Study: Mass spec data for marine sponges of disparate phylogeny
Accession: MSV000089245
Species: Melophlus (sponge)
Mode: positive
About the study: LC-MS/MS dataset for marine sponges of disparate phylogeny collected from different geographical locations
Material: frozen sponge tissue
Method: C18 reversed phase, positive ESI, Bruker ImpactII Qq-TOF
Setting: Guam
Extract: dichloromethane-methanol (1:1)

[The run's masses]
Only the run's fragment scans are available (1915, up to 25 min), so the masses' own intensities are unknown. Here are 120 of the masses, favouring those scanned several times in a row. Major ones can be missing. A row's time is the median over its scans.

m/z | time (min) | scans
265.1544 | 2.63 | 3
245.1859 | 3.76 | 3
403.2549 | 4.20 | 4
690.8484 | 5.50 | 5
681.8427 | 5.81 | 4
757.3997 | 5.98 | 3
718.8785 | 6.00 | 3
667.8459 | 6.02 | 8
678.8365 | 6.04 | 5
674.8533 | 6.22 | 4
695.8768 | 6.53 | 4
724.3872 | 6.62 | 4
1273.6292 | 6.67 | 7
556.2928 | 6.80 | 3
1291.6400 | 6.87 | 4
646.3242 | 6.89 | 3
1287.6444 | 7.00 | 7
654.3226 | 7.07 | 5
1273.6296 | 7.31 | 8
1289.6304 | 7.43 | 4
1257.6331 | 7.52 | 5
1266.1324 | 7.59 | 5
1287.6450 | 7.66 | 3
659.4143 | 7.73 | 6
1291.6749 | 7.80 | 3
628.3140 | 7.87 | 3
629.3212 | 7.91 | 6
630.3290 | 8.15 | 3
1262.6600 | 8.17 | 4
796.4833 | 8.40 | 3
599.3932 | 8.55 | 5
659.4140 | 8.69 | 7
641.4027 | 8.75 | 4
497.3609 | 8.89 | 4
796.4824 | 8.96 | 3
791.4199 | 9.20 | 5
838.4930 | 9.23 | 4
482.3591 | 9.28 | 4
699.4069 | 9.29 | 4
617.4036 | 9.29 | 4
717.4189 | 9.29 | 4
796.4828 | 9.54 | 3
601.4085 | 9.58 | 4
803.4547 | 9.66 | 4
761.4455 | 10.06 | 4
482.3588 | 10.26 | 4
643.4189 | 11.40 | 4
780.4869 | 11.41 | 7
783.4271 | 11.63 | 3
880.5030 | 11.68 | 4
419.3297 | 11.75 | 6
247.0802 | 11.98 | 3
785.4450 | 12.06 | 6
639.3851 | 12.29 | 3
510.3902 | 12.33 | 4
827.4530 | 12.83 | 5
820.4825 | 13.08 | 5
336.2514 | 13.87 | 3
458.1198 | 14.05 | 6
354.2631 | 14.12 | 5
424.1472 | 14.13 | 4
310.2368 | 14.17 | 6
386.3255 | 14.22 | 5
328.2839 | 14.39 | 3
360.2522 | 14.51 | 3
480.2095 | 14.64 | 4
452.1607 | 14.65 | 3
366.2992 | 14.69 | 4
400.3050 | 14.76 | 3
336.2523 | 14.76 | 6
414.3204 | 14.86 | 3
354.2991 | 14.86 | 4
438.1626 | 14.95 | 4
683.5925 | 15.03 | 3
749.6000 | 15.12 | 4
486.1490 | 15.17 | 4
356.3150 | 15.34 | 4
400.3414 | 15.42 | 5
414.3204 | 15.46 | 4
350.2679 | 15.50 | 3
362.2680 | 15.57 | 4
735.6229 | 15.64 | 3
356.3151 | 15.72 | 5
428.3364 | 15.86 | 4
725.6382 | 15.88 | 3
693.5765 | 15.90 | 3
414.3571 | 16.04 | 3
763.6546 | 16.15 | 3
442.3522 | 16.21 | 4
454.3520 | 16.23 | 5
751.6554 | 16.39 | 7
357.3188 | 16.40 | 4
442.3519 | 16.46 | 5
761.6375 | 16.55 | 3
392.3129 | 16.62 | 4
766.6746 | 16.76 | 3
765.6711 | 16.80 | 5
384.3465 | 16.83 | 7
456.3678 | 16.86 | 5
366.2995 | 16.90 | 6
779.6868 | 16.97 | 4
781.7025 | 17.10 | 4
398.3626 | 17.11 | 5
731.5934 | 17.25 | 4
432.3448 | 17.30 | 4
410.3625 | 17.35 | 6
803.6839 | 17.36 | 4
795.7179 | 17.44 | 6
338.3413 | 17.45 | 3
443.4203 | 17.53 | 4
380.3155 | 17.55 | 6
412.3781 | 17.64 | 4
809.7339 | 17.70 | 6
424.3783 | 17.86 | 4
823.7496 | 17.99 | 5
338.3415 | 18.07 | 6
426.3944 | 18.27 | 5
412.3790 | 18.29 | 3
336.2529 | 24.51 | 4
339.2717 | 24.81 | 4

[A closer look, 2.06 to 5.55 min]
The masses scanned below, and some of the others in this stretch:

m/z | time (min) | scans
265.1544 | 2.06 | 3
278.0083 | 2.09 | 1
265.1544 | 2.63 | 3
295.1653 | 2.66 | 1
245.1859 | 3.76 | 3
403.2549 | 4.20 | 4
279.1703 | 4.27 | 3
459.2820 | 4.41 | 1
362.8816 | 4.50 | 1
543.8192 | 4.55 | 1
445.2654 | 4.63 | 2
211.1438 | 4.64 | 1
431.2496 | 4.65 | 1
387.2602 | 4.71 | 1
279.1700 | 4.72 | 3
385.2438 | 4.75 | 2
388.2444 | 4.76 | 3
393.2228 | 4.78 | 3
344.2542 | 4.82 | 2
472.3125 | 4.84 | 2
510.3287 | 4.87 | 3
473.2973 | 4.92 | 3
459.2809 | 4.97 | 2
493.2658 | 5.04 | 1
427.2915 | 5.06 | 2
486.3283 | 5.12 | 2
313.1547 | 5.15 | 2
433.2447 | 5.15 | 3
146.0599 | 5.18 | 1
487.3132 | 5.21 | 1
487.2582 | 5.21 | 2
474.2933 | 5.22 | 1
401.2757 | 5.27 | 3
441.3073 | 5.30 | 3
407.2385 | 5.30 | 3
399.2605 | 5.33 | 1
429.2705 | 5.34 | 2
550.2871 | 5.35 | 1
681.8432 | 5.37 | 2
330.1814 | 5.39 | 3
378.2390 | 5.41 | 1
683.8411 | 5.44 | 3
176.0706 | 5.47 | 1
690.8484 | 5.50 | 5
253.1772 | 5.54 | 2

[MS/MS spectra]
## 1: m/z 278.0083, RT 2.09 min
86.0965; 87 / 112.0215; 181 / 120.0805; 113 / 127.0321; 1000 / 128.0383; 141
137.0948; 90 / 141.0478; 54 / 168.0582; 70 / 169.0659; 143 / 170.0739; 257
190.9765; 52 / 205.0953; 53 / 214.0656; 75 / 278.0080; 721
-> No annotation.

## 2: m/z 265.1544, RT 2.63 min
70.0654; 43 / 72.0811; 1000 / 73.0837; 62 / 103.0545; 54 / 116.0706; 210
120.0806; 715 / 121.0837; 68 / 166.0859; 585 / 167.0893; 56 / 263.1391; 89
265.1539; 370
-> Ion C14H21N2O3+, likely [M+H]+ of C14H20N2O3; structure open. Estimated probability 0.97. Class: Carboxylic acids and derivatives.
Candidates for C14H20N2O3 [M+H]+, with the chance of each: Valylphenylalanine, CC(C)C(N)C(=O)NC(Cc1ccccc1)C(=O)O (0.10); not listed (0.90)
Peak formulas, by exact mass: 70.0654 C4H8N+ (loss of C10H13NO3); 72.0811 C4H10N+ (loss of C10H11NO3); 103.0545 C8H7+ (loss of C6H14N2O3); 116.0706 C5H10NO2+ (loss of C9H11NO); 120.0806 C8H10N+ (loss of C6H11NO3); 166.0859 C9H12NO2+ (loss of C5H9NO); 265.1539 precursor

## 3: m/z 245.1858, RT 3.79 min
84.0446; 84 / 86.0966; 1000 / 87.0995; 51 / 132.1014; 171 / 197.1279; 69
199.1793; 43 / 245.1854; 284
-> Leucylleucine, C12H24N2O3, [M+H]+, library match (level 2). SMILES CC(C)CC(N)C(=O)NC(CC(C)C)C(=O)O The isomer H-Leu-Ile-OH (CCC(C)C(NC(=O)C(N)CC(C)C)C(=O)O) fits about as well. Class: Carboxylic acids and derivatives.
Peak formulas, by exact mass: 86.0966 C5H12N+ (loss of C7H13NO3); 132.1014 C6H14NO2+ (loss of C6H11NO); 199.1793 C11H23N2O+ (loss of CH2O2); 245.1854 precursor

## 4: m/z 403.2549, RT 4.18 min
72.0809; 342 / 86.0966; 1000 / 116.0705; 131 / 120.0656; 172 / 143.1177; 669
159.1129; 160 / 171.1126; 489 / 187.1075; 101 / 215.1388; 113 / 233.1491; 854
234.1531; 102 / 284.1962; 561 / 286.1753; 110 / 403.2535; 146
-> Ion C18H35N4O6+, likely [M+H]+ of C18H34N4O6; structure open. Estimated probability 0.91.
Peak formulas, by exact mass: 72.0809 C4H10N+; 86.0966 C5H12N+; 116.0705 C5H10NO2+; 120.0656 C4H10NO3+; 143.1177 C7H15N2O+; 159.1129 C7H15N2O2+; 171.1126 C8H15N2O2+; 187.1075 C8H15N2O3+; 215.1388 C10H19N2O3+ (loss of C8H16N2O3); 233.1491 C10H21N2O4+ (loss of C8H14N2O2); 284.1962 C14H26N3O3+ (loss of C4H9NO3); 286.1753 C13H24N3O4+ (loss of C5H11NO2); 403.2535 precursor

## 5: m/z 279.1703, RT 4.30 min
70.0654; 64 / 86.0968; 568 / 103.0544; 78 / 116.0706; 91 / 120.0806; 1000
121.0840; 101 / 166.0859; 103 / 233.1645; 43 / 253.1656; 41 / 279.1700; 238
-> Neutral formula C15H22N2O3 ([M+H]+); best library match H-Leu-Phe-OH, SMILES CC(C)CC(N)C(=O)NC(Cc1ccccc1)C(=O)O. The isomer H-Phe-Leu-OH (CC(C)CC(NC(=O)C(N)Cc1ccccc1)C(=O)O) fits about as well. (Organic acids and derivatives / Carboxylic acids and derivatives).
Peak formulas, by exact mass: 86.0968 C5H12N+ (loss of C10H11NO3); 103.0544 C8H7+ (loss of C7H16N2O3); 120.0806 C8H10N+ (loss of C7H13NO3); 166.0859 C9H12NO2+ (loss of C6H11NO); 279.1700 precursor

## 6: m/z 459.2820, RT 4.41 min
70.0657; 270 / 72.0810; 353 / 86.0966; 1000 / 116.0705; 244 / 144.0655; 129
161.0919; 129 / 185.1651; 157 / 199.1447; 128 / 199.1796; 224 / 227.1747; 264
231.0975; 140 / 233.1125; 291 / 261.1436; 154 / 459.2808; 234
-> Ion C21H39N4O7+, likely [M+H]+ of C21H38N4O7; structure open. Estimated probability 0.93.
Peak formulas, by exact mass: 70.0657 C4H8N+; 72.0810 C4H10N+; 86.0966 C5H12N+; 116.0705 C5H10NO2+; 144.0655 C6H10NO3+; 161.0919 C6H13N2O3+; 185.1651 C10H21N2O+; 199.1796 C11H23N2O+; 227.1747 C12H23N2O2+; 231.0975 C9H15N2O5+; 233.1125 C9H17N2O5+; 261.1436 C11H21N2O5+ (loss of C10H18N2O2); 459.2808 precursor

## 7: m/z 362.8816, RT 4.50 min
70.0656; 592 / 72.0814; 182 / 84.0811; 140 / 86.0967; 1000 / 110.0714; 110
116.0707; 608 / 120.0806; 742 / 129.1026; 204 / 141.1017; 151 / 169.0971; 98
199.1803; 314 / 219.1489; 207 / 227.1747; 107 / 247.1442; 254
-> By mass alone: 129.1026 C6H13N2O+, 120.0806 C8H10N+, 116.0707 C5H10NO2+, 86.0967 C5H12N+, 84.0811 C5H10N+, 72.0814 C4H10N+, 70.0656 C4H8N+.

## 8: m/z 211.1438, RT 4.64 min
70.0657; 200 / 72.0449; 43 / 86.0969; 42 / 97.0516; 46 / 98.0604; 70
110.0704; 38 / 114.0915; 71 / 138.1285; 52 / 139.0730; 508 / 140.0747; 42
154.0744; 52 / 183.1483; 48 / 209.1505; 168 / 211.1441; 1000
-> Ion formula C11H19N2O2+; adduct and structure open.

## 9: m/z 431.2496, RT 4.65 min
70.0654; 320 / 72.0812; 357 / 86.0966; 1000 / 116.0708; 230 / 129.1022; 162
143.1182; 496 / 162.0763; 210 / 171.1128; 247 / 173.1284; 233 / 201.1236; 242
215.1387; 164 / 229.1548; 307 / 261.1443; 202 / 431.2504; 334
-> Ion formula probably C19H35N4O7+. A better scan would help confirm this. Estimated probability 0.67.
Peak formulas, by exact mass: 70.0654 C4H8N+; 72.0812 C4H10N+; 86.0966 C5H12N+; 116.0708 C5H10NO2+; 129.1022 C6H13N2O+; 143.1182 C7H15N2O+; 162.0763 C6H12NO4+; 171.1128 C8H15N2O2+; 173.1284 C8H17N2O2+; 201.1236 C9H17N2O3+; 215.1387 C10H19N2O3+; 229.1548 C11H21N2O3+; 261.1443 C11H21N2O5+ (loss of C8H14N2O2); 431.2504 precursor

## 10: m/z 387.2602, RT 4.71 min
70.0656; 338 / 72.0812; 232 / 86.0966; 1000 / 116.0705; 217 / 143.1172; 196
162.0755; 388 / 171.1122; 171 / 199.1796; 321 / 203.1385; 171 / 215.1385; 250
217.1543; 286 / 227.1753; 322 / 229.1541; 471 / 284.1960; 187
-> By mass alone: 116.0705 C5H10NO2+, 86.0966 C5H12N+, 72.0812 C4H10N+, 70.0656 C4H8N+.

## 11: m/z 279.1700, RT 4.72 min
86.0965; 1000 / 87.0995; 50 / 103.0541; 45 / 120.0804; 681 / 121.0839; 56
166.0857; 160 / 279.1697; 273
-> Neutral formula C15H22N2O3 ([M+H]+); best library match H-Leu-Phe-OH, SMILES CC(C)CC(N)C(=O)NC(Cc1ccccc1)C(=O)O. A positional isomer or stereoisomer could give the same spectrum. Compound class: Organic acids and derivatives / Carboxylic acids and derivatives.
Peak formulas, by exact mass: 86.0965 C5H12N+ (loss of C10H11NO3); 103.0541 C8H7+ (loss of C7H16N2O3); 120.0804 C8H10N+ (loss of C7H13NO3); 166.0857 C9H12NO2+ (loss of C6H11NO); 279.1697 precursor

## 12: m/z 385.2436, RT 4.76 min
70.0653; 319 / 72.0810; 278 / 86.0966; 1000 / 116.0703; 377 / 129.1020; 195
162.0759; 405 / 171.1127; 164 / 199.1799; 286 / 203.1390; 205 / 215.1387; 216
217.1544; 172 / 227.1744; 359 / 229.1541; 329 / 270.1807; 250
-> Ion formula C18H33N4O5+; adduct and structure open. Estimated probability 0.97.
Peak formulas, by exact mass: 70.0653 C4H8N+; 72.0810 C4H10N+; 86.0966 C5H12N+; 116.0703 C5H10NO2+; 129.1020 C6H13N2O+; 162.0759 C6H12NO4+; 171.1127 C8H15N2O2+; 199.1799 C11H23N2O+ (loss of C7H10N2O4); 203.1390 C9H19N2O3+ (loss of C9H14N2O2); 215.1387 C10H19N2O3+ (loss of C8H14N2O2); 217.1544 C10H21N2O3+ (loss of C8H12N2O2); 227.1744 C12H23N2O2+ (loss of C6H10N2O3); 229.1541 C11H21N2O3+ (loss of C7H12N2O2); 270.1807 C13H24N3O3+ (loss of C5H9NO2)

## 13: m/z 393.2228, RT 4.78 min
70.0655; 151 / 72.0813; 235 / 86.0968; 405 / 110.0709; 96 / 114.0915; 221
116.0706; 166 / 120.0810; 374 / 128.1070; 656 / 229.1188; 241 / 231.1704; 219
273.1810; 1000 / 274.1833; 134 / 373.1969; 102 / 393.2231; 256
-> Ion C17H33N2O8+, likely [M+H]+ of C17H32N2O8; structure open. Estimated probability 0.83. Class: Carboxylic acids and derivatives.
Peak formulas, by exact mass: 70.0655 C4H8N+; 72.0813 C4H10N+; 86.0968 C5H12N+; 114.0915 C6H12NO+; 116.0706 C5H10NO2+; 120.0810 C8H10N+; 128.1070 C7H14NO+; 229.1188 C10H17N2O4+ (loss of C7H16O4); 231.1704 C11H23N2O3+ (loss of C6H10O5); 273.1810 C13H25N2O4+ (loss of C4H8O4); 393.2231 precursor

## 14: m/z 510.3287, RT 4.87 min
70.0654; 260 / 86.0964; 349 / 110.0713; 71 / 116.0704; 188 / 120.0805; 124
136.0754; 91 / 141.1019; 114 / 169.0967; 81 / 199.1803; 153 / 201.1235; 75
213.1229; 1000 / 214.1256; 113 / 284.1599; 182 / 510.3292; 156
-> Ion C25H44N5O6+, likely [M+H]+ of C25H43N5O6; structure open. Estimated probability 0.97. Class: Polypeptides.
Peak formulas, by exact mass: 70.0654 C4H8N+; 86.0964 C5H12N+; 110.0713 C5H8N3+; 116.0704 C5H10NO2+; 120.0805 C8H10N+; 136.0754 C8H10NO+; 141.1019 C7H13N2O+; 169.0967 C8H13N2O2+; 199.1803 C11H23N2O+; 201.1235 C9H17N2O3+; 213.1229 C10H17N2O3+; 284.1599 C13H22N3O4+; 510.3292 precursor

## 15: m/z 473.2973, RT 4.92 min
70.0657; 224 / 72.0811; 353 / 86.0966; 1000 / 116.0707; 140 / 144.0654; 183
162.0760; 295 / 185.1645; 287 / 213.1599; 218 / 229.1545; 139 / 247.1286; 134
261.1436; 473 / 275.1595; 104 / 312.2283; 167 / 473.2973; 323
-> Ion formula probably C22H41N4O7+. Estimated probability 0.56.
Peak formulas, by exact mass: 70.0657 C4H8N+; 72.0811 C4H10N+; 86.0966 C5H12N+; 116.0707 C5H10NO2+; 144.0654 C6H10NO3+; 162.0760 C6H12NO4+; 185.1645 C10H21N2O+; 213.1599 C11H21N2O2+; 229.1545 C11H21N2O3+; 247.1286 C10H19N2O5+; 261.1436 C11H21N2O5+; 275.1595 C12H23N2O5+ (loss of C10H18N2O2); 312.2283 C16H30N3O3+ (loss of C6H11NO4); 473.2973 precursor

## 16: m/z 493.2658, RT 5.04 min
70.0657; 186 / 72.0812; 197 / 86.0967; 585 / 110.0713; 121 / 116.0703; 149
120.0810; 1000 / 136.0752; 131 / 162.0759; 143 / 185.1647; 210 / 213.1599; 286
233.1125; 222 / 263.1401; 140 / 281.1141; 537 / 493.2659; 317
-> By mass alone: 120.0810 C8H10N+, 116.0703 C5H10NO2+, 86.0967 C5H12N+, 72.0812 C4H10N+, 70.0657 C4H8N+.

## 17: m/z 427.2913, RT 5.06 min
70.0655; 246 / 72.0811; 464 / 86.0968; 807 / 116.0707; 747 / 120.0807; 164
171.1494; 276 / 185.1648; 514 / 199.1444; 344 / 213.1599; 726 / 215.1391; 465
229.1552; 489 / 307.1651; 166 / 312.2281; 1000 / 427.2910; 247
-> Ion C21H39N4O5+, likely [M+H]+ of C21H38N4O5; structure open. Estimated probability 0.96.
Candidates for C21H38N4O5 [M+H]+, with the chance of each: CC(C)CC(N)C(=O)NC(C(=O)NC(C(=O)N1CCCC1C(=O)O)C(C)C)C(C)C (in silico) (0.05); CCC(C)C(N)C(=O)NC(C(=O)NC(C(=O)N1CCCC1C(=O)O)C(C)C)C(C)C (in silico) (0.05); not listed (0.90)
Peak formulas, by exact mass: 70.0655 C4H8N+; 72.0811 C4H10N+; 86.0968 C5H12N+; 116.0707 C5H10NO2+; 120.0807 C8H10N+; 171.1494 C9H19N2O+; 185.1648 C10H21N2O+; 199.1444 C10H19N2O2+; 213.1599 C11H21N2O2+; 215.1391 C10H19N2O3+; 229.1552 C11H21N2O3+ (loss of C10H18N2O2); 312.2281 C16H30N3O3+ (loss of C5H9NO2); 427.2910 precursor

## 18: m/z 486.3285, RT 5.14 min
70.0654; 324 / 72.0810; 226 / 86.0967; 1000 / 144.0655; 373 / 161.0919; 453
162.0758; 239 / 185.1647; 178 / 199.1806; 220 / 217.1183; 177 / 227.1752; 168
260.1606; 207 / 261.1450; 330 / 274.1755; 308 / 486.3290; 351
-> Ion formula probably C23H44N5O6+. The call may need more than this one scan. Estimated probability 0.62.
Peak formulas, by exact mass: 70.0654 C4H8N+; 72.0810 C4H10N+; 86.0967 C5H12N+; 144.0655 C6H10NO3+; 161.0919 C6H13N2O3+; 162.0758 C6H12NO4+; 185.1647 C10H21N2O+; 199.1806 C11H23N2O+; 217.1183 C9H17N2O4+; 227.1752 C12H23N2O2+; 260.1606 C11H22N3O4+; 261.1450 C11H21N2O5+; 274.1755 C12H24N3O4+; 486.3290 precursor

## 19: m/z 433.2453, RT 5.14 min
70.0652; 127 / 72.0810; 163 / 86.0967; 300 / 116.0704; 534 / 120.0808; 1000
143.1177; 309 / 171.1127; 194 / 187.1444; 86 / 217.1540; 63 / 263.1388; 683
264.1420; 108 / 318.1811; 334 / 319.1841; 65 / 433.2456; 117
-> Ion C22H33N4O5+, likely [M+H]+ of C22H32N4O5; structure open. Estimated probability 0.97. Class: Polypeptides.
Candidates for C22H32N4O5 [M+H]+, with the chance of each: CC(N)C(=O)NC(C(=O)NC(Cc1ccccc1)C(=O)N1CCCC1C(=O)O)C(C)C (in silico) (0.14); not listed (0.86)
Peak formulas, by exact mass: 70.0652 C4H8N+; 72.0810 C4H10N+; 86.0967 C5H12N+; 116.0704 C5H10NO2+; 120.0808 C8H10N+; 143.1177 C7H15N2O+; 171.1127 C8H15N2O2+; 187.1444 C9H19N2O2+; 217.1540 C10H21N2O3+; 263.1388 C14H19N2O3+ (loss of C8H14N2O2); 318.1811 C17H24N3O3+ (loss of C5H9NO2); 433.2456 precursor

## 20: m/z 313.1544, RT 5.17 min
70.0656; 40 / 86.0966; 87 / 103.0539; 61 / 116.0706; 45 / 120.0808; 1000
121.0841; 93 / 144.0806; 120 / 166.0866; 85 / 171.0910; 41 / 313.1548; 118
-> Phe-Phe, NC(Cc1ccccc1)C(=O)NC(Cc1ccccc1)C(=O)O or a close isomer (C18H20N2O3, [M+H]+). Estimated probability 0.93. Class: Carboxylic acids and derivatives.
Peak formulas, by exact mass: 70.0656 C4H8N+; 86.0966 C5H12N+; 103.0539 C8H7+; 116.0706 C5H10NO2+ (loss of C13H11NO); 120.0808 C8H10N+ (loss of C10H11NO3); 144.0806 C10H10N+ (loss of C8H11NO3); 166.0866 C9H12NO2+ (loss of C9H9NO); 171.0910 C11H11N2+ (loss of C7H10O3); 313.1548 precursor

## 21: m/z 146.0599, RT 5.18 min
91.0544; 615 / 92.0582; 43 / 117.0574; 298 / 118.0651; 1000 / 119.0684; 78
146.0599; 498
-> Ion formula C9H8NO+; adduct and structure open. Estimated probability 1.00.
Peak formulas, by exact mass: 91.0544 C7H7+ (loss of C2HNO); 117.0574 C8H7N+•; 118.0651 C8H8N+ (loss of CO); 146.0599 precursor

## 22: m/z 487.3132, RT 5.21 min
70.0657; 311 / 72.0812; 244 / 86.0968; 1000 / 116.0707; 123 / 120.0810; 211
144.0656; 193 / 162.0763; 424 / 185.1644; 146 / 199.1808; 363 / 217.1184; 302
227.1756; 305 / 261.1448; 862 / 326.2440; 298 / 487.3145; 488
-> By mass alone: 144.0656 C6H10NO3+, 120.0810 C8H10N+, 116.0707 C5H10NO2+, 86.0968 C5H12N+, 72.0812 C4H10N+, 70.0657 C4H8N+.

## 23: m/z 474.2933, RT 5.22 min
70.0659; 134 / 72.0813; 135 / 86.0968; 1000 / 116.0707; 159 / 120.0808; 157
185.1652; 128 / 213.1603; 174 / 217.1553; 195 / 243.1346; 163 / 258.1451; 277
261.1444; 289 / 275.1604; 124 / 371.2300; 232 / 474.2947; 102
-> By mass alone: 120.0808 C8H10N+, 116.0707 C5H10NO2+, 86.0968 C5H12N+, 72.0813 C4H10N+.

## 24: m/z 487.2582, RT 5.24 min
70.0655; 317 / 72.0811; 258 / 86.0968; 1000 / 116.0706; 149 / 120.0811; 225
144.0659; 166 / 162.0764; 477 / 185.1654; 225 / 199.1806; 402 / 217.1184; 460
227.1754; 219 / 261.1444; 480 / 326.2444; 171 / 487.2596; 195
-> By mass alone: 144.0659 C6H10NO3+, 120.0811 C8H10N+, 116.0706 C5H10NO2+, 86.0968 C5H12N+, 72.0811 C4H10N+, 70.0655 C4H8N+.

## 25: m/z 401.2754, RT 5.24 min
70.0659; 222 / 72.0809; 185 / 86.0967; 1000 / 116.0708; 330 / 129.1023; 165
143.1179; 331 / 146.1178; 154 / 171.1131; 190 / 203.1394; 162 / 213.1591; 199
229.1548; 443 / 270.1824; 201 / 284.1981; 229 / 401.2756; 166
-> Ion C19H37N4O5+, likely [M+H]+ of C19H36N4O5; structure open. Estimated probability 0.92.
Peak formulas, by exact mass: 70.0659 C4H8N+; 72.0809 C4H10N+; 86.0967 C5H12N+; 116.0708 C5H10NO2+; 129.1023 C6H13N2O+; 143.1179 C7H15N2O+; 146.1178 C7H16NO2+; 171.1131 C8H15N2O2+; 203.1394 C9H19N2O3+ (loss of C10H18N2O2); 213.1591 C11H21N2O2+ (loss of C8H16N2O3); 229.1548 C11H21N2O3+ (loss of C8H16N2O2); 401.2756 precursor

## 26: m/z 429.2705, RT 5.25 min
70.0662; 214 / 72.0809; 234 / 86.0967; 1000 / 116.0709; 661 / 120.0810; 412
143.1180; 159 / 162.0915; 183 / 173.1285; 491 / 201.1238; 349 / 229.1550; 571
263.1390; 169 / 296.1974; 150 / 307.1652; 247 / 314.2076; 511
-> Ion C20H37N4O6+, likely [M+H]+ of C20H36N4O6; structure open. Estimated probability 0.91.
Peak formulas, by exact mass: 72.0809 C4H10N+; 86.0967 C5H12N+; 116.0709 C5H10NO2+; 120.0810 C8H10N+; 143.1180 C7H15N2O+; 162.0915 C10H12NO+; 173.1285 C8H17N2O2+; 201.1238 C9H17N2O3+; 229.1550 C11H21N2O3+; 314.2076 C15H28N3O4+ (loss of C5H9NO2)

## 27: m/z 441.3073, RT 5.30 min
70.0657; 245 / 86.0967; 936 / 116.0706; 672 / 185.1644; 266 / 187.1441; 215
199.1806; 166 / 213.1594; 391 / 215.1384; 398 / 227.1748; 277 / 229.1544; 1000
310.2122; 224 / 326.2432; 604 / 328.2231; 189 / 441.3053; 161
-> Ion C22H41N4O5+, likely [M+H]+ of C22H40N4O5; structure open. Estimated probability 0.96.
Peak formulas, by exact mass: 70.0657 C4H8N+; 86.0967 C5H12N+; 116.0706 C5H10NO2+; 185.1644 C10H21N2O+; 187.1441 C9H19N2O2+; 199.1806 C11H23N2O+; 213.1594 C11H21N2O2+; 215.1384 C10H19N2O3+; 227.1748 C12H23N2O2+; 229.1544 C11H21N2O3+; 310.2122 C16H28N3O3+ (loss of C6H13NO2); 326.2432 C17H32N3O3+ (loss of C5H9NO2); 328.2231 C16H30N3O4+ (loss of C6H11NO); 441.3053 precursor

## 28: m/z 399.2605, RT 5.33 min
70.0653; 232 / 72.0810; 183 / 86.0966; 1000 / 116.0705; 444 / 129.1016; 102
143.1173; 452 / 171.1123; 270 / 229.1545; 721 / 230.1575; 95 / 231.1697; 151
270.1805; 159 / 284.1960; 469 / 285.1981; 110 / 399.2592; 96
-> Tentatively Ile-Gly-Leu-Pro, CCC(C)C(N)C(=O)NCC(=O)NC(CC(C)C)C(=O)N1CCCC1C(=O)O or a related isomer (C19H34N4O5, [M+H]+). Estimated probability 0.51.
Peak formulas, by exact mass: 70.0653 C4H8N+; 72.0810 C4H10N+; 86.0966 C5H12N+; 116.0705 C5H10NO2+; 129.1016 C6H13N2O+; 143.1173 C7H15N2O+; 171.1123 C8H15N2O2+; 229.1545 C11H21N2O3+ (loss of C8H14N2O2); 231.1697 C11H23N2O3+ (loss of C8H12N2O2); 270.1805 C13H24N3O3+ (loss of C6H11NO2); 284.1960 C14H26N3O3+ (loss of C5H9NO2); 399.2592 precursor

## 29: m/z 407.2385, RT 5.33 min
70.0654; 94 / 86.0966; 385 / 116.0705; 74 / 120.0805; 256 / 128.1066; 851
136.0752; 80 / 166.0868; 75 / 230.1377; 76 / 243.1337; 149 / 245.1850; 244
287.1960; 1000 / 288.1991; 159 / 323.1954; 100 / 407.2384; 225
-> Formula candidates: C18H35N2O8+ 0.38. Mass differences fit C6H10O5 to 245.1850. By mass alone: 128.1066 C7H14NO+, 120.0805 C8H10N+, 116.0705 C5H10NO2+, 86.0966 C5H12N+, 70.0654 C4H8N+.

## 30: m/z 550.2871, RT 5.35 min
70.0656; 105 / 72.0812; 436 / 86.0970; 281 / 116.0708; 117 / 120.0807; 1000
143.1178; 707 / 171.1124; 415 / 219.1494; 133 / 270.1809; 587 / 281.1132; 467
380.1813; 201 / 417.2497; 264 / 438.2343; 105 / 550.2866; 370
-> Ion C26H40N5O8+, likely [M+H]+ of C26H39N5O8; structure open. Estimated probability 1.00.
Peak formulas, by exact mass: 70.0656 C4H8N+; 72.0812 C4H10N+; 86.0970 C5H12N+; 116.0708 C5H10NO2+; 120.0807 C8H10N+; 143.1178 C7H15N2O+; 171.1124 C8H15N2O2+; 219.1494 C13H19N2O+; 270.1809 C13H24N3O3+; 281.1132 C13H17N2O5+; 380.1813 C18H26N3O6+ (loss of C8H14N2O2); 438.2343 C20H32N5O6+ (loss of C6H8O2); 550.2866 precursor

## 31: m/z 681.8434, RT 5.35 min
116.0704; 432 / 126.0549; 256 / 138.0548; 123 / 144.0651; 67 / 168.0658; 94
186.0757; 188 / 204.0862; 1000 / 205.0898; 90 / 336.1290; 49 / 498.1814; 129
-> By mass alone: 168.0658 C8H10NO3+, 144.0651 C6H10NO3+, 138.0548 C7H8NO2+, 126.0549 C6H8NO2+, 116.0704 C5H10NO2+.

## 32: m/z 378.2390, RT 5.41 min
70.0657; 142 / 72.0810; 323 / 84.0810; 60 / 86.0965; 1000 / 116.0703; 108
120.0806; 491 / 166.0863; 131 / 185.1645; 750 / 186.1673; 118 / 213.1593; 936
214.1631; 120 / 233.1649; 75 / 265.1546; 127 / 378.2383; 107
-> Tentatively Leu-Val-Phe, CC(C)CC(N)C(=O)NC(C(=O)NC(Cc1ccccc1)C(=O)O)C(C)C or a related isomer (C20H31N3O4, [M+H]+). Estimated probability 0.52. Class: Polypeptides.
Candidates for C20H31N3O4 [M+H]+, with the chance of each: Leu-Val-Phe, CC(C)CC(N)C(=O)NC(C(=O)NC(Cc1ccccc1)C(=O)O)C(C)C (0.18); Ile-Val-Phe, CCC(C)C(N)C(=O)NC(C(=O)NC(Cc1ccccc1)C(=O)O)C(C)C (0.09); Val-Ile-Phe, CCC(C)C(NC(=O)C(N)C(C)C)C(=O)NC(Cc1ccccc1)C(=O)O (0.03); not listed (0.70)
Peak formulas, by exact mass: 70.0657 C4H8N+; 72.0810 C4H10N+; 84.0810 C5H10N+; 86.0965 C5H12N+; 116.0703 C5H10NO2+; 120.0806 C8H10N+; 166.0863 C9H12NO2+; 185.1645 C10H21N2O+ (loss of C10H11NO3); 213.1593 C11H21N2O2+ (loss of C9H11NO2); 233.1649 C14H21N2O+ (loss of C6H11NO3); 265.1546 C14H21N2O3+ (loss of C6H11NO); 378.2383 precursor

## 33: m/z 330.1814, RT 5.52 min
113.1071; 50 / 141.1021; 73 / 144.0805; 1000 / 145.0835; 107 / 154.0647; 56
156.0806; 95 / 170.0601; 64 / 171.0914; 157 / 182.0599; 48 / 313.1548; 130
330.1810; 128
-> Ion C18H24N3O3+, likely [M+H]+ of C18H23N3O3; structure open. Estimated probability 1.00. Class: Carboxylic acids and derivatives.
Candidates for C18H23N3O3 [M+H]+, with the chance of each: CC(C)CC(NC(=O)C1Cc2c([nH]c3ccccc23)CN1)C(=O)O (in silico) (0.10); CCC(C)C(NC(=O)C1Cc2c([nH]c3ccccc23)CN1)C(=O)O (in silico) (0.03); not listed (0.87)
Peak formulas, by exact mass: 113.1071 C6H13N2+; 141.1021 C7H13N2O+ (loss of C11H11NO2); 144.0805 C10H10N+ (loss of C8H14N2O3); 154.0647 C11H8N+ (loss of C7H16N2O3); 156.0806 C11H10N+ (loss of C7H14N2O3); 170.0601 C11H8NO+ (loss of C7H16N2O2); 171.0914 C11H11N2+ (loss of C7H13NO3); 182.0599 C12H8NO+ (loss of C6H16N2O2); 313.1548 C18H21N2O3+ (loss of NH3); 330.1810 precursor

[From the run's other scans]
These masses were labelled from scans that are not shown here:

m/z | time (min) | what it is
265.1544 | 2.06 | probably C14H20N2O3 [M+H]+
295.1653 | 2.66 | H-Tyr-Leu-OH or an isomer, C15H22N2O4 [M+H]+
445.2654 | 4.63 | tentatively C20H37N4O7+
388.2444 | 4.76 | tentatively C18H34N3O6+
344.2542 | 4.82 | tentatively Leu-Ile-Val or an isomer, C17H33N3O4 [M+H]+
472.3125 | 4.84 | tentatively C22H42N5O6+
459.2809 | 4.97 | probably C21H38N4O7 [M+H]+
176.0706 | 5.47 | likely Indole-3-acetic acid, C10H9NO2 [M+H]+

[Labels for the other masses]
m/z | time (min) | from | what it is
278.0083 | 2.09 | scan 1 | not assigned
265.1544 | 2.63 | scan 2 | probably C14H20N2O3 [M+H]+
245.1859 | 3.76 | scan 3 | putatively Leucylleucine or an isomer, C12H24N2O3 [M+H]+
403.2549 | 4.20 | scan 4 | probably C18H34N4O6 [M+H]+
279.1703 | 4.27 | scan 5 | putatively H-Leu-Phe-OH or an isomer, C15H22N2O3 [M+H]+
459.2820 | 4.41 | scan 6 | probably C21H38N4O7 [M+H]+
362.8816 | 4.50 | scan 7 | not assigned
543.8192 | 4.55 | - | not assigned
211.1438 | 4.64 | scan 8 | probably C11H19N2O2+
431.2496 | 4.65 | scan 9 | tentatively C19H35N4O7+
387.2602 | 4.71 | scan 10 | not assigned
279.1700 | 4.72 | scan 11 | putatively H-Leu-Phe-OH or an isomer, C15H22N2O3 [M+H]+
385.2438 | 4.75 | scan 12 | C18H33N4O5+
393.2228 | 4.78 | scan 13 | probably C17H32N2O8 [M+H]+
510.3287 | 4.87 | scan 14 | probably C25H43N5O6 [M+H]+
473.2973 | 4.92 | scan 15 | tentatively C22H41N4O7+
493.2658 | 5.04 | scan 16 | not assigned
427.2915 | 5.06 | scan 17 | probably C21H38N4O5 [M+H]+
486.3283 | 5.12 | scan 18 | tentatively C23H44N5O6+
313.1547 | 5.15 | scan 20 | Phe-Phe or an isomer, C18H20N2O3 [M+H]+
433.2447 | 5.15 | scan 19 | probably C22H32N4O5 [M+H]+
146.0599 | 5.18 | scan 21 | C9H8NO+
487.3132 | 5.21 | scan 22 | not assigned
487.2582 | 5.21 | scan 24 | not assigned
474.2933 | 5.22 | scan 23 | not assigned
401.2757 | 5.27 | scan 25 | probably C19H36N4O5 [M+H]+
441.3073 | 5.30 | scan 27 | probably C22H40N4O5 [M+H]+
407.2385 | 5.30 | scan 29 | not assigned
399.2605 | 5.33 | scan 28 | tentatively Ile-Gly-Leu-Pro or an isomer, C19H34N4O5 [M+H]+
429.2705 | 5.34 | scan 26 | probably C20H36N4O6 [M+H]+
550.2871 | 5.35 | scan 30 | probably C26H39N5O8 [M+H]+
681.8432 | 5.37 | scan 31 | not assigned
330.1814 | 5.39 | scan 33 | probably C18H23N3O3 [M+H]+
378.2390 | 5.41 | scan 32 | tentatively Leu-Val-Phe or an isomer, C20H31N3O4 [M+H]+
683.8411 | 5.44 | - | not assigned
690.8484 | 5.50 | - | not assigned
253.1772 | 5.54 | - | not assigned